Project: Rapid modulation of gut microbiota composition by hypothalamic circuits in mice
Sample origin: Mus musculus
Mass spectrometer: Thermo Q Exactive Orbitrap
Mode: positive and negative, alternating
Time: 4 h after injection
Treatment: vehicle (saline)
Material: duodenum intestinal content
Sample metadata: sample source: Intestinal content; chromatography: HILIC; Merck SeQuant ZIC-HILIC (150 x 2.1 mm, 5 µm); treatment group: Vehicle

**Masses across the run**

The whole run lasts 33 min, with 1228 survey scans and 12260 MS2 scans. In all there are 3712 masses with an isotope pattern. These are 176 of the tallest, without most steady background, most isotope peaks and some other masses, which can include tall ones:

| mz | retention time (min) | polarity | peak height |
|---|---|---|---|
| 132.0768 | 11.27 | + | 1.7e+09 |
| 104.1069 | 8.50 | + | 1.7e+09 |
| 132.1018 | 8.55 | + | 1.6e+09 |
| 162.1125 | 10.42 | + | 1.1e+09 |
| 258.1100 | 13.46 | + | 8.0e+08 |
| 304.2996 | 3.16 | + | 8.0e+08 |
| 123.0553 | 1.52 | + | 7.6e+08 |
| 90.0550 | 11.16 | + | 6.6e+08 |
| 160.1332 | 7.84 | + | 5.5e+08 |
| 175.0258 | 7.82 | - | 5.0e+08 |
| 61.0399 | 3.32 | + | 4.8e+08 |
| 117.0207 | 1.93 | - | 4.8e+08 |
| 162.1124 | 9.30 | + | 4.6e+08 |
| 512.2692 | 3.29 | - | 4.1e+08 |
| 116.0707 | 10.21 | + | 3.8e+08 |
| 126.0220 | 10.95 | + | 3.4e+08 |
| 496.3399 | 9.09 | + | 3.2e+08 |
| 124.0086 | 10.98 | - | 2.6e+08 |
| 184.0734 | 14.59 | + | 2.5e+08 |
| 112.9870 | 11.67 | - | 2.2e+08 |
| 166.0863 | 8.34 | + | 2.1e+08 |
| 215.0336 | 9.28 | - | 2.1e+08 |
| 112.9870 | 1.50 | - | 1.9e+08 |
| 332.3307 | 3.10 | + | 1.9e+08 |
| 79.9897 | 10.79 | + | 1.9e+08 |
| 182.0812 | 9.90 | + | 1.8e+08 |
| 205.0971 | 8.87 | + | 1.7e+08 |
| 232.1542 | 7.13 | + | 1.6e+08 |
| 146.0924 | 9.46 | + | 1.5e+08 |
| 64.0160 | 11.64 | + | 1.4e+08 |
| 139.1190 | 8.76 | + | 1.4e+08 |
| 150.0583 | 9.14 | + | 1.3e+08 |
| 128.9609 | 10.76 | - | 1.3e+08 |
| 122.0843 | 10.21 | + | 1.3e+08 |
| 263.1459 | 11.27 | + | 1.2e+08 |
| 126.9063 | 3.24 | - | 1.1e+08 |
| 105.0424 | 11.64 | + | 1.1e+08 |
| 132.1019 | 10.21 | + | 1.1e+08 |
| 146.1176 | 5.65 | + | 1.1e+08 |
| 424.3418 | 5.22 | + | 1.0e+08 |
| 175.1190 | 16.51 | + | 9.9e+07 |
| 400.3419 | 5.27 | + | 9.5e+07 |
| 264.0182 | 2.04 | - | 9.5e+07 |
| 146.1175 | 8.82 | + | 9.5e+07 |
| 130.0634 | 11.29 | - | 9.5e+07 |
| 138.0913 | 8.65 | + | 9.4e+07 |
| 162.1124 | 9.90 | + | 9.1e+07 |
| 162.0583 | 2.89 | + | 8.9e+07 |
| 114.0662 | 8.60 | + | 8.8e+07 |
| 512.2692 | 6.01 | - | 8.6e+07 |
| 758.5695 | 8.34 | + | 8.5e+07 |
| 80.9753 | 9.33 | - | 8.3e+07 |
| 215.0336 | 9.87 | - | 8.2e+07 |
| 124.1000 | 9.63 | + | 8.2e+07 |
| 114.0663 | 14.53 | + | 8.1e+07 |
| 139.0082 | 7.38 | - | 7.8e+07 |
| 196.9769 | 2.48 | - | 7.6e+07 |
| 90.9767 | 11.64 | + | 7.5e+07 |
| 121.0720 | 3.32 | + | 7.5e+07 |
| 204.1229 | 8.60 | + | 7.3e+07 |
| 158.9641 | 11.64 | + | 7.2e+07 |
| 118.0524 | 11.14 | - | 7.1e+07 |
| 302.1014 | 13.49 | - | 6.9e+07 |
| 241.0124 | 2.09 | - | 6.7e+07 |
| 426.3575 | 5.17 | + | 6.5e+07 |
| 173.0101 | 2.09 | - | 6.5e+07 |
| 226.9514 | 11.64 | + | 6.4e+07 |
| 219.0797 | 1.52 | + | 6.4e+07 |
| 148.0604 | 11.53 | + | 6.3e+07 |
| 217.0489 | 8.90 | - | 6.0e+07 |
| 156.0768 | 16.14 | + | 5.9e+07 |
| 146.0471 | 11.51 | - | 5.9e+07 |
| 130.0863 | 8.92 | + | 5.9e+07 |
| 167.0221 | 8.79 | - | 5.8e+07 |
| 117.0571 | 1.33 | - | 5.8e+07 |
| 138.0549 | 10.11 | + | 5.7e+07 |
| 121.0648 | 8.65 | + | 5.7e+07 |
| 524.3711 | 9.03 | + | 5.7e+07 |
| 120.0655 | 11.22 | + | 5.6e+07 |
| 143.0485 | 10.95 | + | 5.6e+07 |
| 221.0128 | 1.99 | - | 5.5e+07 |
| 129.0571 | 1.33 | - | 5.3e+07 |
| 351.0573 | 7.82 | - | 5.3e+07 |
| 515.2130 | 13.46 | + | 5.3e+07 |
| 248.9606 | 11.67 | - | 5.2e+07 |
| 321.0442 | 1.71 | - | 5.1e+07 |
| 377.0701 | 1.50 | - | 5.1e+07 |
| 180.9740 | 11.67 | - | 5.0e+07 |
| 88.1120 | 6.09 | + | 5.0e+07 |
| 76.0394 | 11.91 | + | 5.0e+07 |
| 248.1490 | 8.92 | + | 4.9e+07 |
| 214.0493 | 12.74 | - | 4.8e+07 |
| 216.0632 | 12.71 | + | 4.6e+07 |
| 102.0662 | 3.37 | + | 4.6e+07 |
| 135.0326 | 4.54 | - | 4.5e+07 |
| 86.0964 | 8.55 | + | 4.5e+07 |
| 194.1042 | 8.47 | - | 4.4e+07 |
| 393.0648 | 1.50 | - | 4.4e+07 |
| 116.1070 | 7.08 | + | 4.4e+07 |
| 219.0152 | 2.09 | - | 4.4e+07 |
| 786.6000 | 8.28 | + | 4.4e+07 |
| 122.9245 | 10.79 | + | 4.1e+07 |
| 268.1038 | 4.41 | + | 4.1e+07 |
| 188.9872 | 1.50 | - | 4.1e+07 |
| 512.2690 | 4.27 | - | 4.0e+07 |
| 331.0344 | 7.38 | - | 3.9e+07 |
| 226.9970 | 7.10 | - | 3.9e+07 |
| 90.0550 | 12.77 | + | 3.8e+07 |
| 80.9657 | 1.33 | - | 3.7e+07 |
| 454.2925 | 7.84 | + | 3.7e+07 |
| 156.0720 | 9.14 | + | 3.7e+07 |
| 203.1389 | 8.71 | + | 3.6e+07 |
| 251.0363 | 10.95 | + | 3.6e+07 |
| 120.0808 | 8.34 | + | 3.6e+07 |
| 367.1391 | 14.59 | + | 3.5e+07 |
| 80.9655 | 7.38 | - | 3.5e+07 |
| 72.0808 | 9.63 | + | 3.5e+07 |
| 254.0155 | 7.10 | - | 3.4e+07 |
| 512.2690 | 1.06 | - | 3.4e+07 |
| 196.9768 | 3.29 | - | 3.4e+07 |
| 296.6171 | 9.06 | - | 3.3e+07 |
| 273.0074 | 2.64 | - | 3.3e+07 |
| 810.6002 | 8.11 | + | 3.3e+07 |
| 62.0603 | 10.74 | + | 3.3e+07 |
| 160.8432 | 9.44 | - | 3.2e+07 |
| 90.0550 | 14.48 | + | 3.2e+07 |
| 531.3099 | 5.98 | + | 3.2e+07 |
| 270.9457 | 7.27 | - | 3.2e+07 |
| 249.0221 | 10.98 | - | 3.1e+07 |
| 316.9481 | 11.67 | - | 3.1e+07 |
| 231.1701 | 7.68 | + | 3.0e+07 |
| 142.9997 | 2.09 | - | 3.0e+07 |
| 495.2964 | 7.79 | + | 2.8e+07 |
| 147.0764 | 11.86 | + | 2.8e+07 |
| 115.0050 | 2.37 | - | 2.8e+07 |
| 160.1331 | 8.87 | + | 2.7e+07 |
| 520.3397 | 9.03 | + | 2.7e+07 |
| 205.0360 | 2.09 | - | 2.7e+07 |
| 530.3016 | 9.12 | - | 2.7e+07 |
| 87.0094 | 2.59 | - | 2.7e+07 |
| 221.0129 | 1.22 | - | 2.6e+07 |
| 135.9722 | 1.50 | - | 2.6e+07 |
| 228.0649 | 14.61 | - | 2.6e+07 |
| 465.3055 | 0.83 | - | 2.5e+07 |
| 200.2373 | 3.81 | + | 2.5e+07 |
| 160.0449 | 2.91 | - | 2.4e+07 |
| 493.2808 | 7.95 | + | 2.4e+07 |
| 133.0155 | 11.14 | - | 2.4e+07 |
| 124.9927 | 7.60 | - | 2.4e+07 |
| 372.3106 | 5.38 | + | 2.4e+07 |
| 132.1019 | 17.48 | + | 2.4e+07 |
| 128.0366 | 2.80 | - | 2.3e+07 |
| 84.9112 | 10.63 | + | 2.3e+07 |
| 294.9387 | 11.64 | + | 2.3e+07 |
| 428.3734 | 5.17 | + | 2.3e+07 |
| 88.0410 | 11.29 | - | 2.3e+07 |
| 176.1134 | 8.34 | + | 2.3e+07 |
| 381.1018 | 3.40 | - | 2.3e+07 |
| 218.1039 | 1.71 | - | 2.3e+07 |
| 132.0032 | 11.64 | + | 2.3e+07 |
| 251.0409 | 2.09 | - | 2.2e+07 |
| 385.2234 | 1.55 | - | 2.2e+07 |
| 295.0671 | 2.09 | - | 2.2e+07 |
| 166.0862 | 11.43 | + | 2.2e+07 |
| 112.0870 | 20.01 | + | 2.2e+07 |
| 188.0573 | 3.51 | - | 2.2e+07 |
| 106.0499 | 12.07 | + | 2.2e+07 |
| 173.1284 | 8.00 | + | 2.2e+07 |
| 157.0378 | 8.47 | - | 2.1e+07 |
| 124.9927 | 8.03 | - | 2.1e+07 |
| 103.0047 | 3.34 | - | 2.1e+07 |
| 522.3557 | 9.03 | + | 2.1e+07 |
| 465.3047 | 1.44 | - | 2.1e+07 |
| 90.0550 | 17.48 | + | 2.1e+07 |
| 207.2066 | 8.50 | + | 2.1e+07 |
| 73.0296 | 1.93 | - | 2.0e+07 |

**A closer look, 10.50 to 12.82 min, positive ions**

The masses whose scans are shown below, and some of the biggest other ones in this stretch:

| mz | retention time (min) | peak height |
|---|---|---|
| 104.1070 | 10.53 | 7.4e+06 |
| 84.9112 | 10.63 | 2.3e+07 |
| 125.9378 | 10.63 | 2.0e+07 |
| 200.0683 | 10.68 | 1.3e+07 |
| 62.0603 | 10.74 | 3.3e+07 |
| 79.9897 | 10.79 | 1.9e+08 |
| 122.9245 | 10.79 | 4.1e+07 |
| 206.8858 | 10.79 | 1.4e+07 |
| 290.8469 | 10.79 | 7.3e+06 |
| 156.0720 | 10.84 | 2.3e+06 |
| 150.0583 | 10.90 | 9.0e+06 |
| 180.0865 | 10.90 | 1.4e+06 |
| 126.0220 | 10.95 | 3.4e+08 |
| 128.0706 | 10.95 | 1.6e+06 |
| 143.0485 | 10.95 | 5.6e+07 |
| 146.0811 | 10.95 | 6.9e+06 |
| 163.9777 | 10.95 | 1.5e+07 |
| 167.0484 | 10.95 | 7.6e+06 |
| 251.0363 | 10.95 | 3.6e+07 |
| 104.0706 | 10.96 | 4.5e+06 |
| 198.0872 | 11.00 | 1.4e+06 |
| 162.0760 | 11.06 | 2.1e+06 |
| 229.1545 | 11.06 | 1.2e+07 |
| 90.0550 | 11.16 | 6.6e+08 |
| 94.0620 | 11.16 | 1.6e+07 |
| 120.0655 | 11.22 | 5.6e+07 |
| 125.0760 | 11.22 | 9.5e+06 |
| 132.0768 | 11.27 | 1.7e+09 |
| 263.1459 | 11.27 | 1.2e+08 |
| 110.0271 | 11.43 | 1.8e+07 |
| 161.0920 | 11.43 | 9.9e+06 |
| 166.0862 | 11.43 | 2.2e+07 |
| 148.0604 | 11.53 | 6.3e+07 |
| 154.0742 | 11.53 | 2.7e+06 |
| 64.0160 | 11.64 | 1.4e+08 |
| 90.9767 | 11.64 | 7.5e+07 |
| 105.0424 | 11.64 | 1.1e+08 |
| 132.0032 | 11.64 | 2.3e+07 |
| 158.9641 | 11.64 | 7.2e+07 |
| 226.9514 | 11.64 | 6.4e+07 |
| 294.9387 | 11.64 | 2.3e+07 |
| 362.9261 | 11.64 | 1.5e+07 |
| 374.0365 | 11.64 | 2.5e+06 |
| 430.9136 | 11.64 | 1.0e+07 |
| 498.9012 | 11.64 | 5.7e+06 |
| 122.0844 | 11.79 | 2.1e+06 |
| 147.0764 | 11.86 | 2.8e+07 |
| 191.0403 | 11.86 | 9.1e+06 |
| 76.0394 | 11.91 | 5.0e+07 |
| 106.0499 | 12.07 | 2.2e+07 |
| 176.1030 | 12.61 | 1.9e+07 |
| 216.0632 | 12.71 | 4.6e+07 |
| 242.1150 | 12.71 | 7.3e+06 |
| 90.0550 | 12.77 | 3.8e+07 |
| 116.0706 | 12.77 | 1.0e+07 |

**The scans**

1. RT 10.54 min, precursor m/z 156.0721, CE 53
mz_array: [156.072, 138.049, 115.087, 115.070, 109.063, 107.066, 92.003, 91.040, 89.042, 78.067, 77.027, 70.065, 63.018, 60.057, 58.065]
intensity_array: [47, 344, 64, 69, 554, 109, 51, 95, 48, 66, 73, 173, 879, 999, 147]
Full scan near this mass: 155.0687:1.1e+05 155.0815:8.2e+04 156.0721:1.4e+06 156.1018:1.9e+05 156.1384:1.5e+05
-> No formula scored well. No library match.

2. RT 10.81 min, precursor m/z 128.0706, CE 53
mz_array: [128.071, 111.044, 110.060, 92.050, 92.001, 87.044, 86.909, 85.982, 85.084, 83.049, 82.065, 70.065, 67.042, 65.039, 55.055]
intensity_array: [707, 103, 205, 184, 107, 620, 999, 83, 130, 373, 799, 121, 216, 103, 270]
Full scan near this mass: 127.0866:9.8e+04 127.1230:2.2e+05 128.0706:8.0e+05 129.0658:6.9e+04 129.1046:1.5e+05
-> The ion is C6H10NO2+. Confidence 1.00.
Peak assignments:
55.055 = C4H7+
65.039 = C5H5+
70.065 = C4H8N+
82.065 = C5H8N+
83.049 = C5H7O+
87.044 = C4H7O2+
92.050 = C6H6N+
110.060 = C6H8NO+
111.044 = C6H7O2+
128.071 = precursor

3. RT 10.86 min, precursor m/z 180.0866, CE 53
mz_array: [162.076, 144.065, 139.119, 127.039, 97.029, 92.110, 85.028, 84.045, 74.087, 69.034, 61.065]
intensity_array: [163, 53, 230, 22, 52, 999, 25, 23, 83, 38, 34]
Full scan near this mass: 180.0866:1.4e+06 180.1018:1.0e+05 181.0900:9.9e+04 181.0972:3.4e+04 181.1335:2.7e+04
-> The ion is C6H14NO5+. Much of the strong signal is not assigned to this ion.

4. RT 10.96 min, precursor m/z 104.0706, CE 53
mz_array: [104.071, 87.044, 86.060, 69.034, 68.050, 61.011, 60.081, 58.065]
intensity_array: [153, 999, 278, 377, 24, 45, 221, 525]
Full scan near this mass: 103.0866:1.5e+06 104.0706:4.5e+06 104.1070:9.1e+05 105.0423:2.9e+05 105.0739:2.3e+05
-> [M+H]+ of C4H9NO2, probably gamma-Aminobutyric acid, NCCCC(=O)O. Confidence 0.73.
Structure candidates for C4H9NO2 [M+H]+, most likely first:
gamma-Aminobutyric acid, NCCCC(=O)O (73%)
none of these (27%)
Peak assignments:
58.065 = C3H8N+
60.081 = C3H10N+
69.034 = C4H5O+
86.060 = C4H8NO+
87.044 = C4H7O2+
104.071 = precursor

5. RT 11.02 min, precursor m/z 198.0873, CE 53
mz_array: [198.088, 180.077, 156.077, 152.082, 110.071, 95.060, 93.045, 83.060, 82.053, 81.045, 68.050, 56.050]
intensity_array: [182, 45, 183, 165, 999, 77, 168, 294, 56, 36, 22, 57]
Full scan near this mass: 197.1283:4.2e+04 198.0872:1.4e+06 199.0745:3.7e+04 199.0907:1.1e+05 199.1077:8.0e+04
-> Putatively N-Acetylhistidine (C8H11N3O3, [M+H]+): CC(=O)NC(Cc1cnc[nH]1)C(=O)O A positional isomer or stereoisomer could give the same spectrum. Compound class: Carboxylic acids and derivatives.
Peak assignments:
56.050 = C3H6N+
68.050 = C4H6N+
81.045 = C4H5N2+ (piece *Cc1cnc[nH]1)
83.060 = C4H7N2+ (piece *Cc1cnc[nH]1)
93.045 = C5H5N2+
95.060 = C5H7N2+
110.071 = C5H8N3+ histidine immonium
152.082 = C7H10N3O+
156.077 = C6H10N3O2+
180.077 = C8H10N3O2+
198.088 = precursor

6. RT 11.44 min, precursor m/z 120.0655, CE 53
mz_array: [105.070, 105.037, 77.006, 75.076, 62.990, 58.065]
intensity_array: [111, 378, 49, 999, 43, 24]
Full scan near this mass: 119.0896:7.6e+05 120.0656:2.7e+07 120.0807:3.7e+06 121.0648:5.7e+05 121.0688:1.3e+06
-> Tentative composition C4H10NO3+. This scan alone may not settle the call. Much of the strong signal is not assigned to this ion.

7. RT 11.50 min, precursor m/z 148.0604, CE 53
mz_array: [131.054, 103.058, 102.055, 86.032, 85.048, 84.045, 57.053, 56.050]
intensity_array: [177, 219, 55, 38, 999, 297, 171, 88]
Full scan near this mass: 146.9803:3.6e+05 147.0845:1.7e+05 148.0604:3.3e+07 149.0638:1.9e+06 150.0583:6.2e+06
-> The ion is C5H10NO4+. Much of the strong signal is not assigned to this ion.

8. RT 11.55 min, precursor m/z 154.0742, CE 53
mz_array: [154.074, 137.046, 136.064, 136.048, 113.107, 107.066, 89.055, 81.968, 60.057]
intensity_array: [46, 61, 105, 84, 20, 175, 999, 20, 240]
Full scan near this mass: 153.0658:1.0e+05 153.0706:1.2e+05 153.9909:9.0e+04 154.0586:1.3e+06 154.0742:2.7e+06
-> Neutral losses: H2O to 136.064. Low-mass fragments fit 137.046 C5H5N4O+. No formula scored well. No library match.

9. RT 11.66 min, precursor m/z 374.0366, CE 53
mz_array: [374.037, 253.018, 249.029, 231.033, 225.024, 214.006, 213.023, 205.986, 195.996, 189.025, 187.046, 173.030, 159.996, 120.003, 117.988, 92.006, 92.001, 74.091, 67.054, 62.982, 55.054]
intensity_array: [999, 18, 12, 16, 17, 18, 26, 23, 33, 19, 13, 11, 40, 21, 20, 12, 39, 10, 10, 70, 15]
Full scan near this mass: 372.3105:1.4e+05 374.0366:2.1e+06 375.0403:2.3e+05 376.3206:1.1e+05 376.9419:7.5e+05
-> Low-mass fragments fit 67.054 C5H7+, 55.054 C4H7+. No formula scored well. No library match.

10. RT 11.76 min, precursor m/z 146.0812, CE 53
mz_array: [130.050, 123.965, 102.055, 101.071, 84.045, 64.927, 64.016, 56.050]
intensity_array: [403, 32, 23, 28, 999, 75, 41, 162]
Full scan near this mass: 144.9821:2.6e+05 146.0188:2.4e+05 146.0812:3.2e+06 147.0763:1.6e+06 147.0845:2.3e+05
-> Ion C6H12NO3+, likely [M+H]+ of C6H11NO3; structure open. Confidence 0.86. Likely class: Carboxylic acids and derivatives.
Peak assignments:
56.050 = C3H6N+
84.045 = C4H6NO+
130.050 = C5H8NO3+

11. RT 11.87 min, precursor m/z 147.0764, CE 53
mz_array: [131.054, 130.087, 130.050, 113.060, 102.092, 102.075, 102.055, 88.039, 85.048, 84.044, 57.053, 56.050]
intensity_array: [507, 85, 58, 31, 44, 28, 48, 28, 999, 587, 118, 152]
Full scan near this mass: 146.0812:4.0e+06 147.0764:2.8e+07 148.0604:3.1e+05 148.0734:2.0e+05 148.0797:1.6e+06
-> The ion is C5H11N2O3+. Much of the strong signal is not assigned to this ion.

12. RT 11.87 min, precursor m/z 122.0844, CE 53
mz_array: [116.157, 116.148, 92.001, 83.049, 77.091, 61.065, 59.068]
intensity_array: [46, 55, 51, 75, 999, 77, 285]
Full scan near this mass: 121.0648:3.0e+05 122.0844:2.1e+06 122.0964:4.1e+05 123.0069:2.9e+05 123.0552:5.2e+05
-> No formula scored well. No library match.

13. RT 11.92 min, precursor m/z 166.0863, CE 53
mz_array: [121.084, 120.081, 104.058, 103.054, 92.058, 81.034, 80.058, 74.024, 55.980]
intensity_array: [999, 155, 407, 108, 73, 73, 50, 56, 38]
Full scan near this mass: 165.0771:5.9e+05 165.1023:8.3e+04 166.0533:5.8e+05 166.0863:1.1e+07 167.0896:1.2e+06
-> The ion is C9H12NO2+. Much of the strong signal is not assigned to this ion.

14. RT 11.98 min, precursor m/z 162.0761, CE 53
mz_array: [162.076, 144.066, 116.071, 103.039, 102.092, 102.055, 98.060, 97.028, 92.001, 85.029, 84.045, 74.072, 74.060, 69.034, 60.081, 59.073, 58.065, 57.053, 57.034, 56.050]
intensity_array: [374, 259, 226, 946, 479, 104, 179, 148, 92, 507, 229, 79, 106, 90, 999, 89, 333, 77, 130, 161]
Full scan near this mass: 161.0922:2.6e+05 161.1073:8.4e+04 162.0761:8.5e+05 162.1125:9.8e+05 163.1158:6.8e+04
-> [M+H]+ of C6H11NO4; a weak lead is Glutamic acid gamma methyl ester, COC(=O)CCC(N)C(=O)O or something close to it. Confidence 0.56. Likely class: Carboxylic acids and derivatives. The spectrum may be mixed.
Structure candidates for C6H11NO4 [M+H]+, most likely first:
Glutamic acid gamma methyl ester, COC(=O)CCC(N)C(=O)O (32%)
methyl glutamate, COC(=O)C(N)CCC(=O)O (3%)
none of these (65%)
Peak assignments:
56.050 = C3H6N+
57.034 = C3H5O+
58.065 = C3H8N+
60.081 = C3H10N+
69.034 = C4H5O+
74.060 = C3H8NO+
84.045 = C4H6NO+
85.029 = C4H5O2+
97.028 = C5H5O2+
98.060 = C5H8NO+
102.055 = C4H8NO2+
103.039 = C4H7O3+
116.071 = C5H10NO2+
144.066 = C6H10NO3+
162.076 = precursor

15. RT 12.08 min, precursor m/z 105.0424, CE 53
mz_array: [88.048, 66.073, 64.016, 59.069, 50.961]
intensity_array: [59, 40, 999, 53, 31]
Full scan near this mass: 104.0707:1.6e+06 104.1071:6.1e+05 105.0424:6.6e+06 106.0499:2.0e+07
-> Tentative composition C4H6N2Na+. Another ion of the same compound would help confirm this. Confidence 0.79.
Peak assignments:
64.016 = C2H3NNa+

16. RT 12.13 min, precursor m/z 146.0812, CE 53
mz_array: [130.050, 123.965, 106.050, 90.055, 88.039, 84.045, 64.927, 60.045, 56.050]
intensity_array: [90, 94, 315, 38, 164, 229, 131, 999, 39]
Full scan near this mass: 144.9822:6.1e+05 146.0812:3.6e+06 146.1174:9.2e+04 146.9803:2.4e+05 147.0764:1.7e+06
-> Ion C6H12NO3+, likely [M+H]+ of C6H11NO3; structure open. Confidence 0.80. Likely class: Carboxylic acids and derivatives.
Structure candidates for C6H11NO3 [M+H]+, most likely first:
C=C(C)NC(CO)C(=O)O (in silico) (20%)
3-hydroxy-2-(prop-1-enylamino)propanoic acid, CC=CNC(CO)C(=O)O (6%)
none of these (74%)
Peak assignments:
60.045 = C2H6NO+
84.045 = C4H6NO+
88.039 = C3H6NO2+
106.050 = C3H8NO3+
130.050 = C5H8NO3+

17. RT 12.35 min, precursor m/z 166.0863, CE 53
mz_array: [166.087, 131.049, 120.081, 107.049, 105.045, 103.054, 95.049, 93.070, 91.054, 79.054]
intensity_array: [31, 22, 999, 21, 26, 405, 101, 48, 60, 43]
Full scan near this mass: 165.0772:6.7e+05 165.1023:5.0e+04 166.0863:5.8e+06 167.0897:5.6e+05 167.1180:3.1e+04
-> Level 2: Phenylalanine | C9H11NO2 | [M+H]+ | NC(Cc1ccccc1)C(=O)O. Compound class: Organic acids and derivatives > Carboxylic acids and derivatives.
Peak assignments:
79.054 = C6H7+ (piece *c1ccccc1)
91.054 = C7H7+ benzyl/tropylium
93.070 = C7H9+ (piece *Cc1ccccc1)
95.049 = C6H7O+
103.054 = C8H7+
107.049 = C7H7O+
120.081 = C8H10N+ phenylalanine immonium
166.087 = precursor

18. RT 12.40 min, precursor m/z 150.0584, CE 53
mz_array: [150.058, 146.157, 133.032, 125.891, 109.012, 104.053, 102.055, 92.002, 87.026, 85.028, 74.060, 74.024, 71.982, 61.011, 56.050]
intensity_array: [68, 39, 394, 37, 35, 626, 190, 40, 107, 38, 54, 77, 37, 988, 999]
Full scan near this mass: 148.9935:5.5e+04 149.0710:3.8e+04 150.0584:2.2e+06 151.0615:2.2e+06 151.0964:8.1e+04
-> [M+H]+, C5H11NO2S, CSCCC(N)C(=O)O, Methionine [level 2]. Compound class: Carboxylic acids and derivatives.
Peak assignments:
56.050 = C3H6N+
61.011 = C2H5S+
74.024 = C2H4NO2+
74.060 = C3H8NO+
85.028 = C4H5O2+
87.026 = C4H7S+
102.055 = C4H8NO2+
104.053 = C4H10NS+
133.032 = C5H9O2S+
150.058 = precursor

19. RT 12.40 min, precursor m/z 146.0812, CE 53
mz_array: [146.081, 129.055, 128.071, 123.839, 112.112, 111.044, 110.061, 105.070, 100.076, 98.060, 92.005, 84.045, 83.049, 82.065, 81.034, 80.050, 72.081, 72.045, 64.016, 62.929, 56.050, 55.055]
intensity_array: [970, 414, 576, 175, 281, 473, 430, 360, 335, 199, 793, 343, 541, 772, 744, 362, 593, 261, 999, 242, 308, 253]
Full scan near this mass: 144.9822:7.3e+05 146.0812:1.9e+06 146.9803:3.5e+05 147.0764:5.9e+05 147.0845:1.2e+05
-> The ion is C6H12NO3+. Confidence 0.99.
Structure candidates for C6H11NO3 [M+H]+, most likely first:
4-amino-5-oxohexanoic acid, CC(=O)C(N)CCC(=O)O (15%)
2-amino-5-hydroxyhex-5-enoic acid, C=C(O)CCC(N)C(=O)O (4%)
none of these (81%)
Peak assignments:
55.055 = C4H7+
56.050 = C3H6N+
72.045 = C3H6NO+
72.081 = C4H10N+
80.050 = C5H6N+
81.034 = C5H5O+
82.065 = C5H8N+
83.049 = C5H7O+
84.045 = C4H6NO+
98.060 = C5H8NO+
100.076 = C5H10NO+
110.061 = C6H8NO+
111.044 = C6H7O2+
128.071 = C6H10NO2+
129.055 = C6H9O3+
146.081 = precursor

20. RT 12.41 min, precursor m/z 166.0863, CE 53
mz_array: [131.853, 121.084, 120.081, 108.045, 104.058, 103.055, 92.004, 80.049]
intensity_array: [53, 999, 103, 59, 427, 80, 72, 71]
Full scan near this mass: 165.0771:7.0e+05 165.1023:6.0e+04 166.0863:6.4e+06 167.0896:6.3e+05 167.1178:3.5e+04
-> The ion is C9H12NO2+. Much of the strong signal is not assigned to this ion.

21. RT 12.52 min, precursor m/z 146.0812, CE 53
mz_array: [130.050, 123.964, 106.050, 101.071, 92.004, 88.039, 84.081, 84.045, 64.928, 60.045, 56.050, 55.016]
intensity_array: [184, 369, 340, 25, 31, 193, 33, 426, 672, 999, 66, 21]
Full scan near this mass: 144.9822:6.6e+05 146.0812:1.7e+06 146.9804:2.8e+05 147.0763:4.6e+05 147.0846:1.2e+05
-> Ion C6H12NO3+, likely [M+H]+ of C6H11NO3; structure open. Confidence 0.81. Likely class: Carboxylic acids and derivatives.
Structure candidates for C6H11NO3 [M+H]+, most likely first:
C=C(C)NC(CO)C(=O)O (in silico) (20%)
3-hydroxy-2-(prop-1-enylamino)propanoic acid, CC=CNC(CO)C(=O)O (6%)
none of these (74%)
Peak assignments:
56.050 = C3H6N+
60.045 = C2H6NO+
84.045 = C4H6NO+
88.039 = C3H6NO2+
106.050 = C3H8NO3+
130.050 = C5H8NO3+

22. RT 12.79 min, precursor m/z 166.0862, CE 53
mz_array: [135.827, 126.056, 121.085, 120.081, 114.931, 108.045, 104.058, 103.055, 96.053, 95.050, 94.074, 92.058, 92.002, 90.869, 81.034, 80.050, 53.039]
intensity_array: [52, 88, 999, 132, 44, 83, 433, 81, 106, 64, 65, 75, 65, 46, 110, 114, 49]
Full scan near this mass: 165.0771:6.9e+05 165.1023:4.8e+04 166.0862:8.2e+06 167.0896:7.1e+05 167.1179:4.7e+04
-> The ion is C9H12NO2+. Much of the strong signal is not assigned to this ion.

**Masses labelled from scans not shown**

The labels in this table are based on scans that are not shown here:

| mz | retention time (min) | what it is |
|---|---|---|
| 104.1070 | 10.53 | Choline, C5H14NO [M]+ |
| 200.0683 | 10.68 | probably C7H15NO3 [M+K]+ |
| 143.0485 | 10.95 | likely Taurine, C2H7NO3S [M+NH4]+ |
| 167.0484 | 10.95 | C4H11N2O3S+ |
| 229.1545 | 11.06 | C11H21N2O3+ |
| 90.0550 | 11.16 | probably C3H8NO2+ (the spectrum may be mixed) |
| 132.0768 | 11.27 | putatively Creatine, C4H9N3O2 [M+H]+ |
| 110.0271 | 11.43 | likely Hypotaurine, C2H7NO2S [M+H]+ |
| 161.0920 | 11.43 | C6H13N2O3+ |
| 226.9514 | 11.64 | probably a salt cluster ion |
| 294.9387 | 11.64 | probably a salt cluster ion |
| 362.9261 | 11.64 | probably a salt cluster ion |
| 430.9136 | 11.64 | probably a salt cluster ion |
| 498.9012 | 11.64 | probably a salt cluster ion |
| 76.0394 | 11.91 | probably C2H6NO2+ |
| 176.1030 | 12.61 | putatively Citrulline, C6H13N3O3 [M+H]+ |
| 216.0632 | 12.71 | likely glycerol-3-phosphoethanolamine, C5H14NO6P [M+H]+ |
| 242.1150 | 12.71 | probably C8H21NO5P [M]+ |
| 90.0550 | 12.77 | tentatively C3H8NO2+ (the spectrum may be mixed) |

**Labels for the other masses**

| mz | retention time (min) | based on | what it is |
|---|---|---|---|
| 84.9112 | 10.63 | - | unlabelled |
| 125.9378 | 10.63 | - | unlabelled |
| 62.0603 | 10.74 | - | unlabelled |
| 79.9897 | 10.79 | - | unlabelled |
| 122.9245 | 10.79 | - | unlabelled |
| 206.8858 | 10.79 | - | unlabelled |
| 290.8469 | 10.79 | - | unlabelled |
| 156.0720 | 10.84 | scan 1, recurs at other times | unlabelled (perhaps background, or a peak's tail) |
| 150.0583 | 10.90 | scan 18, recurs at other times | putatively Methionine, C5H11NO2S [M+H]+ (perhaps background, or a peak's tail) |
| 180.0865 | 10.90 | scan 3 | probably C6H14NO5+ (the spectrum may be mixed) |
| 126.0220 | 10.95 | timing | probably [M+H]+ of the molecule that gives 143.0485 (likely Taurine) |
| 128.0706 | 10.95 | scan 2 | C6H10NO2+ |
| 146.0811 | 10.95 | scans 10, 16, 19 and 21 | probably C6H11NO3 [M+H]+ |
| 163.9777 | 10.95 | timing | probably [M+K]+ of the molecule that gives 143.0485 (likely Taurine) |
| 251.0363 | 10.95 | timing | probably [2M+H]+ of the molecule that gives 143.0485 (likely Taurine) |
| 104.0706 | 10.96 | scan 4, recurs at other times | likely gamma-Aminobutyric acid, C4H9NO2 [M+H]+ (perhaps background, or a peak's tail) |
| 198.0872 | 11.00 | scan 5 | putatively N-Acetylhistidine, C8H11N3O3 [M+H]+ |
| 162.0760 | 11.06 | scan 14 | tentatively Glutamic acid gamma methyl ester or an isomer, C6H11NO4 [M+H]+ (the spectrum may be mixed) |
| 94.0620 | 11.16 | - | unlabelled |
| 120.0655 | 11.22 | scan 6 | tentatively C4H10NO3+ (the spectrum may be mixed) |
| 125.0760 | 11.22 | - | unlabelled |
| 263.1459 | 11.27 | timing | probably [2M+H]+ of the molecule that gives 132.0768 (putatively Creatine) |
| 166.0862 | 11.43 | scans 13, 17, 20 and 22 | putatively Phenylalanine, C9H11NO2 [M+H]+ |
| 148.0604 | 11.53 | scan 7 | probably C5H10NO4+ (the spectrum may be mixed) |
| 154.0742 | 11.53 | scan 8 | unlabelled |
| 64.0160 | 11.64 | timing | probably an in-source fragment of the molecule that gives 105.0424 (tentatively C4H6N2Na+) |
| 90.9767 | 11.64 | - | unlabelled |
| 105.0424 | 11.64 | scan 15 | tentatively C4H6N2Na+ |
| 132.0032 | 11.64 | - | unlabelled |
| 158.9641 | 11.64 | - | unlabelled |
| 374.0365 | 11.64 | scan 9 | unlabelled |
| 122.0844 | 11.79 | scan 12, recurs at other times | unlabelled (perhaps background, or a peak's tail) |
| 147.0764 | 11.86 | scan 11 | probably C5H11N2O3+ (the spectrum may be mixed) |
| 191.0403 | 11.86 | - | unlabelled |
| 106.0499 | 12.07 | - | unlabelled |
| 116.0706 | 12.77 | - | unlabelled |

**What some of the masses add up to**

- At 10.95 min, 4 masses probably come from one molecule, likely Taurine (C2H7NO3S): 143.0485 [M+NH4]+, 126.0220 [M+H]+, 163.9777 [M+K]+ and 251.0363 [2M+H]+.
- At 11.27 min, 2 masses probably come from one molecule, putatively Creatine (C4H9N3O2): 132.0768 [M+H]+ and 263.1459 [2M+H]+.